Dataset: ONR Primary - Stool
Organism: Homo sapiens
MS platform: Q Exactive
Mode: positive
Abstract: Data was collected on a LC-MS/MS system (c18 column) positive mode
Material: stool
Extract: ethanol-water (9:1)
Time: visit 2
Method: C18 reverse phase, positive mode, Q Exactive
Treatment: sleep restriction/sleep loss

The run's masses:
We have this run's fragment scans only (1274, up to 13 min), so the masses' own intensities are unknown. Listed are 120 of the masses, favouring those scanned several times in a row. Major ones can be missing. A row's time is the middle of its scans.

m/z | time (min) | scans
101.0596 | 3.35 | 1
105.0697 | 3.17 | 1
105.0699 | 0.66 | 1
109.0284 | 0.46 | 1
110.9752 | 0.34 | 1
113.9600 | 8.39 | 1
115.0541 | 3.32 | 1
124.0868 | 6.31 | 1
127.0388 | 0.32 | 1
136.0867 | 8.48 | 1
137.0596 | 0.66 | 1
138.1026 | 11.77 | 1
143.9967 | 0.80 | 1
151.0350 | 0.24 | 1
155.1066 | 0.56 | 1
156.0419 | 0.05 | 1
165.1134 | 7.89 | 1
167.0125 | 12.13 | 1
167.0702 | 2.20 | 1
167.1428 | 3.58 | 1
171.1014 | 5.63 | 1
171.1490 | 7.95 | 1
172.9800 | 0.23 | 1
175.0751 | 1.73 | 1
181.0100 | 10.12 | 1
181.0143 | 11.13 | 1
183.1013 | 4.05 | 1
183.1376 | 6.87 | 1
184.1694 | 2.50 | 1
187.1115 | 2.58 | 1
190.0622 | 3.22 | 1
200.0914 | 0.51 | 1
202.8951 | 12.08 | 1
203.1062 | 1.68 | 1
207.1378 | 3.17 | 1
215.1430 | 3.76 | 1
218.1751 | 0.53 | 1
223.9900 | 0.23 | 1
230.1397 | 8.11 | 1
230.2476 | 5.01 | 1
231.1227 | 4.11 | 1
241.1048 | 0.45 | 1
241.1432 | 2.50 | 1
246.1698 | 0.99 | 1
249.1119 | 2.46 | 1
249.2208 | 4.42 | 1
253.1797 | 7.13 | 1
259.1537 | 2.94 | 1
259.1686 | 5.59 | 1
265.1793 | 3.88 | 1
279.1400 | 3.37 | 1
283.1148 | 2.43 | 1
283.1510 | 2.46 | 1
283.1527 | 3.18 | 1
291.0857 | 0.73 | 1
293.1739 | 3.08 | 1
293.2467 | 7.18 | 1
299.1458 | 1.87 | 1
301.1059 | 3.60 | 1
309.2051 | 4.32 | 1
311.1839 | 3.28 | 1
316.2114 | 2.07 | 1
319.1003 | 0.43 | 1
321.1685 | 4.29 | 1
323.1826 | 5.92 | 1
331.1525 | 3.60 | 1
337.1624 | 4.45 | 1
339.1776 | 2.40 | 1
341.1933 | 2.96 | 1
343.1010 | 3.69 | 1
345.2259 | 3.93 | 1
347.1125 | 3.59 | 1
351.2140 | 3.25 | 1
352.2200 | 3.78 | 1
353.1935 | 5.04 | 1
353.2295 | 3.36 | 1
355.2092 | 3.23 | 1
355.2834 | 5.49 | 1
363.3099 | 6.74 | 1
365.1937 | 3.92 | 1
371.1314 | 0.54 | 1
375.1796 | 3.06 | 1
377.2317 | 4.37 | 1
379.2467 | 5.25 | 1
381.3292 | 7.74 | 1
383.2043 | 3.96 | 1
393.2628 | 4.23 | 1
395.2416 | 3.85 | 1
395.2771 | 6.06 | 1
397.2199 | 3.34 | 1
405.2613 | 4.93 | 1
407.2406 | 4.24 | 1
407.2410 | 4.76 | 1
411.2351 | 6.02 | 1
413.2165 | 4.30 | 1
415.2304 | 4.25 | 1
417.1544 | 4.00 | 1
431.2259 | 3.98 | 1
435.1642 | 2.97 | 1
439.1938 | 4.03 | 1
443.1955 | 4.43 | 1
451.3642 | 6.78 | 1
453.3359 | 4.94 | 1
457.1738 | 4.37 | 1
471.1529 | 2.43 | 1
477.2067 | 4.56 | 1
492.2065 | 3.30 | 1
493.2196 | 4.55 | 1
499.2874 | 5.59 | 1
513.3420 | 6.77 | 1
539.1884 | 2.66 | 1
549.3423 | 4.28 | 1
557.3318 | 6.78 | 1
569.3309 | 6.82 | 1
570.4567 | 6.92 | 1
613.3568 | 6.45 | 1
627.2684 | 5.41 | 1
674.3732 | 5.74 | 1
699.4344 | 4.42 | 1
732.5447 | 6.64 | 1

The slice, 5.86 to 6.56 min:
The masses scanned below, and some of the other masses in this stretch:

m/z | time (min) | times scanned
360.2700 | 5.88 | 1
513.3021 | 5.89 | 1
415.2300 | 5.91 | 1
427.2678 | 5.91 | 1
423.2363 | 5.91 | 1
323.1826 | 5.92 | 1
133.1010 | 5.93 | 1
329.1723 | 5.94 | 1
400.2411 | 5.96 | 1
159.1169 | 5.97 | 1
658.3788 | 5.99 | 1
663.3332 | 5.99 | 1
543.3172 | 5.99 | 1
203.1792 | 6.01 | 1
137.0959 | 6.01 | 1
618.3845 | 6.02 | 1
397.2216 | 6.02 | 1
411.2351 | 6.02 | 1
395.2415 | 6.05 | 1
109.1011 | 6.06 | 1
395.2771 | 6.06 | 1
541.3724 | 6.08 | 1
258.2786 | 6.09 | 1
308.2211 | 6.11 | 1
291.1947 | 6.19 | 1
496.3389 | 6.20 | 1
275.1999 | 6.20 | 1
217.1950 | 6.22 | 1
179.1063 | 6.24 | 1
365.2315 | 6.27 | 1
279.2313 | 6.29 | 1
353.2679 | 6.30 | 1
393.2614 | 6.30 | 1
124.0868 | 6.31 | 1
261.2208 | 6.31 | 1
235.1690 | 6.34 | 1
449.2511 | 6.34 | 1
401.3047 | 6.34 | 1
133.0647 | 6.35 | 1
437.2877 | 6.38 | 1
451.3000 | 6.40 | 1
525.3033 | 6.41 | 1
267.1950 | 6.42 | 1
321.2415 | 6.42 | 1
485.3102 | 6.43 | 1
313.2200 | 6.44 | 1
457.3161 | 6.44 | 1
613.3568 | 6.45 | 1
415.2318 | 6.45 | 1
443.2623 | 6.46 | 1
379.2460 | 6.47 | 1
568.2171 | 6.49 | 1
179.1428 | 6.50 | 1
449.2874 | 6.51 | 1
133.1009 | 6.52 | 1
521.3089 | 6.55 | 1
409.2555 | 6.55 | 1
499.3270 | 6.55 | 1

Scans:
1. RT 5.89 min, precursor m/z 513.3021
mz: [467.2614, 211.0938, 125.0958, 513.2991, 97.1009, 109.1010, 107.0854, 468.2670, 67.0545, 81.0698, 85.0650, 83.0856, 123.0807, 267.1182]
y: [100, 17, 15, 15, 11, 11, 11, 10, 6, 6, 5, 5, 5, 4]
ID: Best ion formula, uncertain: C25H46NaO9+.
Assigned peaks: 67.0545 = C5H7+; 81.0698 = C6H9+; 83.0856 = C6H11+; 85.0650 = C5H9O+; 97.1009 = C7H13+; 107.0854 = C8H11+; 109.1010 = C8H13+; 123.0807 = C8H11O+; 125.0958 = C8H13O+; 211.0938 = C9H16NaO4+; 467.2614 = C23H40NaO8+ (loss of C2H6O); 513.2991 = C25H46NaO9+ (precursor)

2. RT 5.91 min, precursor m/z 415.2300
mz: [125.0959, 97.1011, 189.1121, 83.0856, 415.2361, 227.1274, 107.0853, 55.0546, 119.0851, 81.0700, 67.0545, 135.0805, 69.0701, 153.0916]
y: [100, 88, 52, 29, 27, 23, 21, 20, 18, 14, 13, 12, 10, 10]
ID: Composition C21H35O8+; not identified further.
Assigned peaks: 55.0546 = C4H7+; 67.0545 = C5H7+; 69.0701 = C5H9+; 81.0700 = C6H9+; 83.0856 = C6H11+; 97.1011 = C7H13+; 107.0853 = C8H11+; 119.0851 = C9H11+; 125.0959 = C8H13O+; 135.0805 = C9H11O+; 153.0916 = C9H13O2+; 189.1121 = C9H17O4+; 227.1274 = C12H19O4+; 415.2361 = C21H35O8+ (precursor)

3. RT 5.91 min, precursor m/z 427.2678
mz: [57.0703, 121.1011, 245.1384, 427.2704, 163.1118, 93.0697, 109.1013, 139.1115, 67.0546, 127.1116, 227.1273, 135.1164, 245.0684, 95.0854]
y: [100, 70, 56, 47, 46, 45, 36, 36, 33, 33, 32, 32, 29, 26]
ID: Ranked ion formulas (unconfirmed): C23H39O7+ 0.77. Under C23H39O7+: fragments: 245.1384 C12H21O5+, 227.1273 C12H19O4+, 163.1118 C11H15O+, 139.1115 C9H15O+, 135.1164 C10H15+, 127.1116 C8H15O+, 121.1011 C9H13+, 109.1013 C8H13+, 95.0854 C7H11+, 93.0697 C7H9+, 67.0546 C5H7+, 57.0703 C4H9+. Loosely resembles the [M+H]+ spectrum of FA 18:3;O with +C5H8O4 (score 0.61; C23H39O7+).

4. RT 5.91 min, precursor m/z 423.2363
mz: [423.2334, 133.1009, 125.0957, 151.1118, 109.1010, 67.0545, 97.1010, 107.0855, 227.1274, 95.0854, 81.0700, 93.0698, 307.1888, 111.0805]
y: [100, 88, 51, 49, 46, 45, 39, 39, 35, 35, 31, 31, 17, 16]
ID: By mass alone: 151.1118 C10H15O+, 133.1009 C10H13+, 125.0957 C8H13O+, 111.0805 C7H11O+, 109.1010 C8H13+, 107.0855 C8H11+, 97.1010 C7H13+, 95.0854 C7H11+, 93.0698 C7H9+, 81.0700 C6H9+, 67.0545 C5H7+. Ranked ion formulas (unconfirmed): C23H35O7+ 0.45. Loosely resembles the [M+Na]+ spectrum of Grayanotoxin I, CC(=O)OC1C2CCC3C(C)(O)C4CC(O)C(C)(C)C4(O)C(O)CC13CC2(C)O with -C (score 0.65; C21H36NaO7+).

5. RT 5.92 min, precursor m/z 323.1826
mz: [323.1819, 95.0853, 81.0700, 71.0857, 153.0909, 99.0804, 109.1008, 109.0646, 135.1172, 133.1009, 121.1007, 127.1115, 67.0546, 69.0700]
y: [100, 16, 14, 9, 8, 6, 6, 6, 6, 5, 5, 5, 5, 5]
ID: By mass alone: 135.1172 C10H15+, 133.1009 C10H13+, 127.1115 C8H15O+, 121.1007 C9H13+, 109.1008 C8H13+, 109.0646 C7H9O+, 99.0804 C6H11O+, 95.0853 C7H11+, 81.0700 C6H9+, 71.0857 C5H11+, 69.0700 C5H9+, 67.0546 C5H7+. Ranked ion formulas (unconfirmed): C16H28NaO5+ 0.43.

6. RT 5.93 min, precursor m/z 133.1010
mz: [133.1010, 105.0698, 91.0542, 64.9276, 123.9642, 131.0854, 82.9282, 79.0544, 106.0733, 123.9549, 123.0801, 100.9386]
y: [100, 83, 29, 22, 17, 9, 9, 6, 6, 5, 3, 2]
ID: Composition C10H13+; not identified further. A better scan would help confirm this.
Assigned peaks: 79.0544 = C6H7+ (loss of C4H6); 91.0542 = C7H7+ (loss of C3H6); 105.0698 = C8H9+ (loss of C2H4); 133.1010 = C10H13+ (precursor)

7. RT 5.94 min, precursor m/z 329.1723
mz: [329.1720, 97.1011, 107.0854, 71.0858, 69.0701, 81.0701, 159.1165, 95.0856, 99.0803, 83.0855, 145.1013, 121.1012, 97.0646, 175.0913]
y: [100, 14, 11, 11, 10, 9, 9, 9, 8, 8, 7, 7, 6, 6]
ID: Best ion formula, uncertain: C18H26NaO4+. This ion alone may not settle the call.
Assigned peaks: 69.0701 = C5H9+; 71.0858 = C5H11+; 81.0701 = C6H9+; 83.0855 = C6H11+; 95.0856 = C7H11+; 97.0646 = C6H9O+; 97.1011 = C7H13+; 99.0803 = C6H11O+; 107.0854 = C8H11+; 121.1012 = C9H13+; 145.1013 = C11H13+; 159.1165 = C12H15+; 329.1720 = C18H26NaO4+ (precursor)

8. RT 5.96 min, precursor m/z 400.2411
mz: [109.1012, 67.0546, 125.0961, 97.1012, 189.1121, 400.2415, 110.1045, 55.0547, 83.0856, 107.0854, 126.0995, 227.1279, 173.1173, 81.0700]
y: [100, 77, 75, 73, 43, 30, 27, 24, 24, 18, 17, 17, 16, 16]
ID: By mass alone: 173.1173 C9H17O3+, 125.0961 C8H13O+, 109.1012 C8H13+, 107.0854 C8H11+, 97.1012 C7H13+, 83.0856 C6H11+, 81.0700 C6H9+, 67.0546 C5H7+, 55.0547 C4H7+.

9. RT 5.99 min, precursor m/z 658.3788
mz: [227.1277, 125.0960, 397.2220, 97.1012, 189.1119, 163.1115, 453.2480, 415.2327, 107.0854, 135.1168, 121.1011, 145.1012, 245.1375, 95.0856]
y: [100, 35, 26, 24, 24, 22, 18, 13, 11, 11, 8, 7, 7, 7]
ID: Ion C33H56NO12+, likely [M+NH4]+ of C33H52O12; structure open. A better scan would help confirm this.
Assigned peaks: 95.0856 = C7H11+; 97.1012 = C7H13+; 107.0854 = C8H11+; 121.1011 = C9H13+; 125.0960 = C8H13O+; 135.1168 = C10H15+; 145.1012 = C11H13+; 163.1115 = C11H15O+; 189.1119 = C9H17O4+; 227.1277 = C12H19O4+; 245.1375 = C12H21O5+; 397.2220 = C21H33O7+; 415.2327 = C21H35O8+; 453.2480 = C24H37O8+

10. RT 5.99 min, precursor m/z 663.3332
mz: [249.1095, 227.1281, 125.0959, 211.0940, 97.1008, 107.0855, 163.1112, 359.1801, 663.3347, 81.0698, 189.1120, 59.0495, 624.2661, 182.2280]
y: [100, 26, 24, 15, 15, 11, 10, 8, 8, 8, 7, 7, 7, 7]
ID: Comes out with scan 9, and together they fit one molecule, C33H52O12, as [M+NH4]+ there and [M+Na]+ here. The ion is then C33H52NaO12+.
Assigned peaks: 59.0495 = C3H7O+; 81.0698 = C6H9+; 97.1008 = C7H13+; 107.0855 = C8H11+; 125.0959 = C8H13O+; 163.1112 = C11H15O+; 189.1120 = C9H17O4+; 211.0940 = C9H16NaO4+; 227.1281 = C12H19O4+; 249.1095 = C12H18NaO4+; 359.1801 = C28H23+; 663.3347 = C33H52NaO12+ (precursor)

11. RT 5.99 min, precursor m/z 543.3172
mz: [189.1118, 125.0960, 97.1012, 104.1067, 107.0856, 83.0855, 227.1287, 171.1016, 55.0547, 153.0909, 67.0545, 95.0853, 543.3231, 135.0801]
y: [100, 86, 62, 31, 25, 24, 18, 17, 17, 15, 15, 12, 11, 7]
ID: By mass alone: 171.1016 C9H15O3+, 135.0801 C9H11O+, 125.0960 C8H13O+, 107.0856 C8H11+, 104.1067 C5H14NO+, 97.1012 C7H13+, 95.0853 C7H11+, 83.0855 C6H11+, 67.0545 C5H7+, 55.0547 C4H7+. Often a marker: 104.1067 (choline); isomers are possible. Ranked ion formulas (unconfirmed): C29H43N4O6+ 0.30.

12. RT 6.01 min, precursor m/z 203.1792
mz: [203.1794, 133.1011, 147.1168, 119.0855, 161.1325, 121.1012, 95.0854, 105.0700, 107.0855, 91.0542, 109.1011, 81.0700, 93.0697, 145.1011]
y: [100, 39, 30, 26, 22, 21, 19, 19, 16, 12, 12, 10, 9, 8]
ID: Composition C15H23+; not identified further.
Assigned peaks: 81.0700 = C6H9+; 91.0542 = C7H7+; 93.0697 = C7H9+; 95.0854 = C7H11+; 105.0700 = C8H9+ (loss of C7H14); 107.0855 = C8H11+ (loss of C7H12); 109.1011 = C8H13+ (loss of C7H10); 119.0855 = C9H11+ (loss of C6H12); 121.1012 = C9H13+ (loss of C6H10); 133.1011 = C10H13+ (loss of C5H10); 145.1011 = C11H13+ (loss of C4H10); 147.1168 = C11H15+ (loss of C4H8); 161.1325 = C12H17+ (loss of C3H6); 203.1794 = C15H23+ (precursor)

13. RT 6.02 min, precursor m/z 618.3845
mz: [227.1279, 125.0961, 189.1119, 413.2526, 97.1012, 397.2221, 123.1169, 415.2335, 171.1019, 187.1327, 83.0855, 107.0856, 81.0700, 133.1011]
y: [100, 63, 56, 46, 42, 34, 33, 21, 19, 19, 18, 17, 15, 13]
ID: Best ion formula, uncertain: C31H56NO11+.
Assigned peaks: 81.0700 = C6H9+; 83.0855 = C6H11+; 97.1012 = C7H13+; 107.0856 = C8H11+; 123.1169 = C9H15+; 125.0961 = C8H13O+; 133.1011 = C10H13+; 171.1019 = C9H15O3+; 187.1327 = C10H19O3+; 189.1119 = C9H17O4+; 227.1279 = C12H19O4+; 397.2221 = C21H33O7+; 413.2526 = C22H37O7+; 415.2335 = C21H35O8+

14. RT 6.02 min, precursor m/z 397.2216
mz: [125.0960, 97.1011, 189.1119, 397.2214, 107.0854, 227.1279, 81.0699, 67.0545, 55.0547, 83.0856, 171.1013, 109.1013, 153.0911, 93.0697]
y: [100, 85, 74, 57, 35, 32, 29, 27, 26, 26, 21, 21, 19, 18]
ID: Best ion formula, uncertain: C21H33O7+. This ion alone may not settle the call.
Assigned peaks: 55.0547 = C4H7+; 67.0545 = C5H7+; 81.0699 = C6H9+; 83.0856 = C6H11+; 93.0697 = C7H9+; 97.1011 = C7H13+; 107.0854 = C8H11+; 109.1013 = C8H13+; 125.0960 = C8H13O+; 153.0911 = C9H13O2+; 171.1013 = C9H15O3+; 189.1119 = C9H17O4+; 227.1279 = C12H19O4+; 397.2214 = C21H33O7+ (precursor)

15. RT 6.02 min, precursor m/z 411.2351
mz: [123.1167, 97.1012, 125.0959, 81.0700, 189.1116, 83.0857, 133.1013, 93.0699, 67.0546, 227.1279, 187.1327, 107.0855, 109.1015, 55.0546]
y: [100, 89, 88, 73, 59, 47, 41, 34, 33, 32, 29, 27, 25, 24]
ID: By mass alone: 133.1013 C10H13+, 125.0959 C8H13O+, 123.1167 C9H15+, 109.1015 C8H13+, 107.0855 C8H11+, 97.1012 C7H13+, 93.0699 C7H9+, 83.0857 C6H11+, 81.0700 C6H9+, 67.0546 C5H7+, 55.0546 C4H7+. Ranked ion formulas (unconfirmed): C20H36NaO7+ 0.13.

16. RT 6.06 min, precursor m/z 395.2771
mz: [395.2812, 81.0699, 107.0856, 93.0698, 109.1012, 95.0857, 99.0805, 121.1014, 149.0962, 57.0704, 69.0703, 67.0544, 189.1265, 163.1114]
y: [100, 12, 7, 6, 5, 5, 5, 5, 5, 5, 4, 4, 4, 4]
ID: The ion is best explained as C23H39O5+.
Assigned peaks: 57.0704 = C4H9+; 67.0544 = C5H7+; 69.0703 = C5H9+; 81.0699 = C6H9+; 93.0698 = C7H9+; 95.0857 = C7H11+; 99.0805 = C6H11O+; 107.0856 = C8H11+; 109.1012 = C8H13+; 121.1014 = C9H13+; 149.0962 = C10H13O+; 163.1114 = C11H15O+; 189.1265 = C13H17O+; 395.2812 = C23H39O5+ (precursor)

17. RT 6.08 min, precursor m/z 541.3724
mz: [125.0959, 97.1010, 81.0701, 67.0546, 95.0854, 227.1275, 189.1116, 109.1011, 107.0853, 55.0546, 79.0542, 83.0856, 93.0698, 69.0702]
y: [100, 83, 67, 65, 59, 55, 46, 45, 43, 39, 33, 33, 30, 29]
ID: Best ion formula, uncertain: C30H53O8+.
Assigned peaks: 55.0546 = C4H7+; 67.0546 = C5H7+; 69.0702 = C5H9+; 79.0542 = C6H7+; 81.0701 = C6H9+; 83.0856 = C6H11+; 93.0698 = C7H9+; 95.0854 = C7H11+; 97.1010 = C7H13+; 107.0853 = C8H11+; 109.1011 = C8H13+; 125.0959 = C8H13O+; 189.1116 = C9H17O4+; 227.1275 = C12H19O4+

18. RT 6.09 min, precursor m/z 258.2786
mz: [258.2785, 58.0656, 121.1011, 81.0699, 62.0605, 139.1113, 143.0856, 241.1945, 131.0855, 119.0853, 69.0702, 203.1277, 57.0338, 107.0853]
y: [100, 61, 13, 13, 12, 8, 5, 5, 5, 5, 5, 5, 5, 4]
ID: Composition C16H36NO+; not identified further.
Assigned peaks: 57.0338 = C3H5O+; 58.0656 = C3H8N+; 62.0605 = C2H8NO+; 69.0702 = C5H9+; 81.0699 = C6H9+; 258.2785 = C16H36NO+ (precursor)

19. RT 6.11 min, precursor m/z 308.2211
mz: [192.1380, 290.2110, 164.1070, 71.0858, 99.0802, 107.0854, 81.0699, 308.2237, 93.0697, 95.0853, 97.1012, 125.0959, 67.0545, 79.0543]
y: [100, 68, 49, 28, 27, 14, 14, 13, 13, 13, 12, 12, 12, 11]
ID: Composition C18H30NO3+; not identified further.
Assigned peaks: 67.0545 = C5H7+; 71.0858 = C5H11+; 79.0543 = C6H7+; 81.0699 = C6H9+; 93.0697 = C7H9+; 95.0853 = C7H11+; 97.1012 = C7H13+; 99.0802 = C6H11O+; 107.0854 = C8H11+; 125.0959 = C8H13O+; 164.1070 = C10H14NO+; 192.1380 = C12H18NO+; 290.2110 = C18H28NO2+ (loss of H2O); 308.2237 = C18H30NO3+ (precursor)

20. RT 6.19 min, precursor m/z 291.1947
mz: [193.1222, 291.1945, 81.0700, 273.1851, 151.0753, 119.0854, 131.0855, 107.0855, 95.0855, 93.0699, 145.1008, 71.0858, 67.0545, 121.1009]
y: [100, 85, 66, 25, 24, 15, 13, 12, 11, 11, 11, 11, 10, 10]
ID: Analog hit: FA 18:3;O | [M+H-H2O]+ | delta +13.9793 | +O -H2. 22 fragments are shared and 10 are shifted. That gives C18H27O3+. Treat the relationship as a lead only.
Assigned peaks: 67.0545 = C5H7+; 71.0858 = C5H11+; 81.0700 = C6H9+; 93.0699 = C7H9+; 95.0855 = C7H11+; 107.0855 = C8H11+; 119.0854 = C9H11+; 121.1009 = C9H13+; 131.0855 = C10H11+; 145.1008 = C11H13+; 193.1222 = C12H17O2+ (loss of C6H10O); 273.1851 = C18H25O2+ (loss of H2O); 291.1945 = C18H27O3+ (precursor)

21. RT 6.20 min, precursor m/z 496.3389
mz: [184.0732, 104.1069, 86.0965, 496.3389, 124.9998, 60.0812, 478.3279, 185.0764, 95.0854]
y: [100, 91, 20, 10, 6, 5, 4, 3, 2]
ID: LPC 16:0, C24H50NO7P, [M+H]+; lysophosphatidylcholine by its class-specific fragments.
Assigned peaks: 60.0812 = C3H10N+; 86.0965 = C5H12N+; 104.1069 = C5H14NO+; 124.9998 = C2H6O4P+; 184.0732 = C5H15NO4P+; 496.3389 = C24H51NO7P+ (precursor)

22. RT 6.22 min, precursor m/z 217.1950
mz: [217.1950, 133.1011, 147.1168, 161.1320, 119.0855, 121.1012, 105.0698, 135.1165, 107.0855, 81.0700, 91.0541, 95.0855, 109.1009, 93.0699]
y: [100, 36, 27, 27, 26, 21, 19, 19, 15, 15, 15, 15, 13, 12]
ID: Composition C16H25+; not identified further.
Assigned peaks: 81.0700 = C6H9+; 91.0541 = C7H7+; 93.0699 = C7H9+; 95.0855 = C7H11+; 105.0698 = C8H9+; 107.0855 = C8H11+; 109.1009 = C8H13+; 119.0855 = C9H11+ (loss of C7H14); 121.1012 = C9H13+ (loss of C7H12); 133.1011 = C10H13+ (loss of C6H12); 135.1165 = C10H15+ (loss of C6H10); 147.1168 = C11H15+ (loss of C5H10); 161.1320 = C12H17+ (loss of C4H8); 217.1950 = C16H25+ (precursor)

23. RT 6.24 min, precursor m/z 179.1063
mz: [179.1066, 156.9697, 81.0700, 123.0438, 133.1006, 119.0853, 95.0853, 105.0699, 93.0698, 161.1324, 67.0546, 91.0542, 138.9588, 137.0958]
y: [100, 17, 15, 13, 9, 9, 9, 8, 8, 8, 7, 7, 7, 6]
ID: Composition C11H15O2+; not identified further.
Assigned peaks: 67.0546 = C5H7+; 81.0700 = C6H9+ (loss of C5H6O2); 91.0542 = C7H7+ (loss of C4H8O2); 93.0698 = C7H9+ (loss of C4H6O2); 95.0853 = C7H11+ (loss of C4H4O2); 105.0699 = C8H9+ (loss of C3H6O2); 119.0853 = C9H11+ (loss of C2H4O2); 123.0438 = C7H7O2+ (loss of C4H8); 133.1006 = C10H13+ (loss of CH2O2); 137.0958 = C9H13O+ (loss of C2H2O); 179.1066 = C11H15O2+ (precursor)

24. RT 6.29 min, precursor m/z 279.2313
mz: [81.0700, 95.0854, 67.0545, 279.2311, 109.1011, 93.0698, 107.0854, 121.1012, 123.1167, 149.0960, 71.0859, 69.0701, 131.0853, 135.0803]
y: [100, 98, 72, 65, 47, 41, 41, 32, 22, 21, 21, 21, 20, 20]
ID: Composition C18H31O2+; not identified further. Likely class: Fatty Acyls.
Assigned peaks: 67.0545 = C5H7+; 69.0701 = C5H9+; 71.0859 = C5H11+; 81.0700 = C6H9+; 93.0698 = C7H9+; 95.0854 = C7H11+; 107.0854 = C8H11+; 109.1011 = C8H13+; 121.1012 = C9H13+; 123.1167 = C9H15+; 131.0853 = C10H11+; 135.0803 = C9H11O+; 149.0960 = C10H13O+; 279.2311 = C18H31O2+ (precursor)

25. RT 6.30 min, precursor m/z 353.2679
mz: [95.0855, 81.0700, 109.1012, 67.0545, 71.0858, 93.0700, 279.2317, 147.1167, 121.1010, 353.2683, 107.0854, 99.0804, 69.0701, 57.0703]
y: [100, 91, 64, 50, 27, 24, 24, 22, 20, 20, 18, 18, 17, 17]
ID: Tentatively the lipid MG 18:3 (C21H36O4, [M+H]+).
Assigned peaks: 57.0703 = C4H9+; 67.0545 = C5H7+; 69.0701 = C5H9+; 71.0858 = C5H11+; 81.0700 = C6H9+; 93.0700 = C7H9+; 95.0855 = C7H11+; 99.0804 = C6H11O+; 107.0854 = C8H11+; 109.1012 = C8H13+; 121.1010 = C9H13+; 147.1167 = C11H15+; 279.2317 = C18H31O2+ (loss of C3H6O2); 353.2683 = C21H37O4+ (precursor)

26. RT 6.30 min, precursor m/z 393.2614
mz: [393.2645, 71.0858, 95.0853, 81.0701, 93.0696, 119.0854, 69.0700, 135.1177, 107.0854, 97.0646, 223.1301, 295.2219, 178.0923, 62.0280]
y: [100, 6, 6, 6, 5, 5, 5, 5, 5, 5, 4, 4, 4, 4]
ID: Best ion formula, uncertain: C23H37O5+. A better scan would help confirm this.
Assigned peaks: 69.0700 = C5H9+; 71.0858 = C5H11+; 81.0701 = C6H9+; 93.0696 = C7H9+; 95.0853 = C7H11+; 97.0646 = C6H9O+; 107.0854 = C8H11+; 119.0854 = C9H11+; 135.1177 = C10H15+; 393.2645 = C23H37O5+ (precursor)

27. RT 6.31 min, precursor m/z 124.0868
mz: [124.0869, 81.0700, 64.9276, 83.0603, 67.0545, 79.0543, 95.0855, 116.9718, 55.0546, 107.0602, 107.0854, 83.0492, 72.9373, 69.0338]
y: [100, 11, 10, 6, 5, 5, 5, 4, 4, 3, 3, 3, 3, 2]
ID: Composition C6H10N3+; not identified further.

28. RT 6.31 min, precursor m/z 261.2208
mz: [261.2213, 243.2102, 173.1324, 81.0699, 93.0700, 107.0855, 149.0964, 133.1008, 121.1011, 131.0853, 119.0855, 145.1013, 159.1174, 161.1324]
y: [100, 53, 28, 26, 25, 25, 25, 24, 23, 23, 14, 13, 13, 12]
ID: Composition C18H29O+; not identified further.
Assigned peaks: 81.0699 = C6H9+; 93.0700 = C7H9+; 107.0855 = C8H11+; 119.0855 = C9H11+; 121.1011 = C9H13+; 131.0853 = C10H11+; 133.1008 = C10H13+; 145.1013 = C11H13+; 149.0964 = C10H13O+; 159.1174 = C12H15+; 161.1324 = C12H17+; 173.1324 = C13H17+ (loss of C5H12O); 243.2102 = C18H27+ (loss of H2O); 261.2213 = C18H29O+ (precursor)

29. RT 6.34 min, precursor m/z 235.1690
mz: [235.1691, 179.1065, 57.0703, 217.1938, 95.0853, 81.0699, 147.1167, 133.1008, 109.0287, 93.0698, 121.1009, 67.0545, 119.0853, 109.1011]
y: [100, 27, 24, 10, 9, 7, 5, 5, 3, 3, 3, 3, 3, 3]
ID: Ion C15H23O2+, likely [M+H]+ of C15H22O2; structure open.
Assigned peaks: 57.0703 = C4H9+; 67.0545 = C5H7+; 81.0699 = C6H9+; 93.0698 = C7H9+; 95.0853 = C7H11+; 109.0287 = C6H5O2+; 109.1011 = C8H13+; 119.0853 = C9H11+; 121.1009 = C9H13+; 133.1008 = C10H13+; 147.1167 = C11H15+ (loss of C4H8O2); 179.1065 = C11H15O2+ (loss of C4H8); 235.1691 = C15H23O2+ (precursor)
Structure candidates for C15H22O2 [M+H]+, most likely first: 3,5-Ditert-butyl-4-hydroxybenzaldehyde, CC(C)(C)c1cc(C=O)cc(C(C)(C)C)c1O (0.22); 3,5-Di-tert-butylsalicylaldehyde, CC(C)(C)c1cc(C=O)c(O)c(C(C)(C)C)c1 (0.13); 3,5-Di-tert-butylbenzoic acid, CC(C)(C)c1cc(C(=O)O)cc(C(C)(C)C)c1 (0.04); not listed (0.61)

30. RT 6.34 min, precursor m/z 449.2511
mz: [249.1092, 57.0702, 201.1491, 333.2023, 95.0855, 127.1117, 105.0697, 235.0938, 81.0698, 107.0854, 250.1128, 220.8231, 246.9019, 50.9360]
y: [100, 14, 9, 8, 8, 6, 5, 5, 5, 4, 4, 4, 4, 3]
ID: Best ion formula, uncertain: C23H38NaO7+. A better scan would help confirm this.
Assigned peaks: 57.0702 = C4H9+; 81.0698 = C6H9+; 95.0855 = C7H11+; 105.0697 = C8H9+; 107.0854 = C8H11+; 127.1117 = C8H15O+; 201.1491 = C11H21O3+; 235.0938 = C11H16NaO4+; 249.1092 = C12H18NaO4+; 333.2023 = C18H30NaO4+

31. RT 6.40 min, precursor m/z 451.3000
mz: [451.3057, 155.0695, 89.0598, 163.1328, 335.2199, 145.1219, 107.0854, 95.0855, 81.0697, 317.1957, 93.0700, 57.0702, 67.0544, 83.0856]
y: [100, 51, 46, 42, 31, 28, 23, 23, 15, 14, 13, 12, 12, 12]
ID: By mass alone: 163.1328 C8H19O3+, 145.1219 C8H17O2+, 107.0854 C8H11+, 95.0855 C7H11+, 93.0700 C7H9+, 89.0598 C4H9O2+, 83.0856 C6H11+, 81.0697 C6H9+, 67.0544 C5H7+, 57.0702 C4H9+. Often a marker: 89.0598 (polyethylene glycol unit); isomers are possible.

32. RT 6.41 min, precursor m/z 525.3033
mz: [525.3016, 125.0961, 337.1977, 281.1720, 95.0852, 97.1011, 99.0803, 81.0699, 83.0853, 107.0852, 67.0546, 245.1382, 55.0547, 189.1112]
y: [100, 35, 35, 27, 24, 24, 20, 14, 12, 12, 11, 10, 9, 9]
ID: By mass alone: 125.0961 C8H13O+, 107.0852 C8H11+, 99.0803 C6H11O+, 97.1011 C7H13+, 95.0852 C7H11+, 83.0853 C6H11+, 81.0699 C6H9+, 67.0546 C5H7+, 55.0547 C4H7+. Ranked ion formulas (unconfirmed): C26H46NaO9+ 0.08.

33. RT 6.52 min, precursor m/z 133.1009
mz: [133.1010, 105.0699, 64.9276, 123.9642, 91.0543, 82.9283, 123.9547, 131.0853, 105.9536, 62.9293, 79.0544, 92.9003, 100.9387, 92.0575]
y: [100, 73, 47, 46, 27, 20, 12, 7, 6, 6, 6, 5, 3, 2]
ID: Composition C10H13+; not identified further. A better scan would help confirm this.

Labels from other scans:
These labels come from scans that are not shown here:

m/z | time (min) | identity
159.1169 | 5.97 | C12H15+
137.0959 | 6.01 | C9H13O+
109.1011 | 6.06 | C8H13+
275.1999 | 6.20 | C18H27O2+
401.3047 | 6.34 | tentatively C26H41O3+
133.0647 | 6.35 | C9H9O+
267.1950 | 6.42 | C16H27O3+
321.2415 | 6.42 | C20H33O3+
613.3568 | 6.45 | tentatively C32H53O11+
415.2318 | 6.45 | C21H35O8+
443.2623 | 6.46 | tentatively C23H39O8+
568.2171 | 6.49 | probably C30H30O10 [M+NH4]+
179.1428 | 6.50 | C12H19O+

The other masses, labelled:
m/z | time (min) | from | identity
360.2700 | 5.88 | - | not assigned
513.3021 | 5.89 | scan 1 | tentatively C25H46NaO9+
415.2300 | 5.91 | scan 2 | C21H35O8+
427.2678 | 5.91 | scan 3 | not assigned
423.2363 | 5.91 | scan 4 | not assigned
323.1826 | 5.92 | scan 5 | not assigned
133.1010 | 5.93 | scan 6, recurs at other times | probably C10H13+ (perhaps background, or a peak's tail)
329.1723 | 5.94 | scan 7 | tentatively C18H26NaO4+
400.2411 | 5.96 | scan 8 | not assigned
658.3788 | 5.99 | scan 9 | probably C33H52O12 [M+NH4]+
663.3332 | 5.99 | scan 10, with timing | probably [M+Na]+ of the molecule that gives 658.3788 (C33H52O12)
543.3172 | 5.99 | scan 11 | not assigned
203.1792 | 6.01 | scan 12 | C15H23+
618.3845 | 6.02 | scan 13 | tentatively C31H56NO11+
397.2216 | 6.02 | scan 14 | tentatively C21H33O7+
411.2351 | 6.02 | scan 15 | not assigned
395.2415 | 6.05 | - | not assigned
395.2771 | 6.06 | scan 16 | C23H39O5+
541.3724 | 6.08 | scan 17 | tentatively C30H53O8+
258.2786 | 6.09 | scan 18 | C16H36NO+
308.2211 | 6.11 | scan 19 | C18H30NO3+
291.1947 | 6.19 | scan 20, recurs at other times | C18H27O3+ (perhaps background, or a peak's tail)
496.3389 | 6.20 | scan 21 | LPC 16:0, C24H50NO7P [M+H]+
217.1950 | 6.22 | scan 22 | C16H25+
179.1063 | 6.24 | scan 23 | C11H15O2+
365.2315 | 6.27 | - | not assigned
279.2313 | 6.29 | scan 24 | C18H31O2+
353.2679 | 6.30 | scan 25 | tentatively MG 18:3, C21H36O4 [M+H]+
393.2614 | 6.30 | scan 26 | tentatively C23H37O5+
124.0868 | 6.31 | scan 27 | probably C6H10N3+
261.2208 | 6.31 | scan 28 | C18H29O+
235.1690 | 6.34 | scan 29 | probably C15H22O2 [M+H]+
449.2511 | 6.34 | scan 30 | tentatively C23H38NaO7+
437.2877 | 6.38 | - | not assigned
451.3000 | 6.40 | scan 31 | not assigned
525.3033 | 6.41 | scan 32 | not assigned
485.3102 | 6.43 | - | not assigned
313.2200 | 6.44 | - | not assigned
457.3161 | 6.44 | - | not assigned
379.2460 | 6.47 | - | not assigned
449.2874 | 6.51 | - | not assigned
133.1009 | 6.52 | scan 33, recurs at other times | probably C10H13+ (perhaps background, or a peak's tail)
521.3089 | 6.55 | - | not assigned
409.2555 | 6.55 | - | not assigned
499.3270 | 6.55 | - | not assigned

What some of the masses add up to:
- At 5.99 min, 2 masses probably come from one molecule, C33H52O12: 658.3788 [M+NH4]+ and 663.3332 [M+Na]+.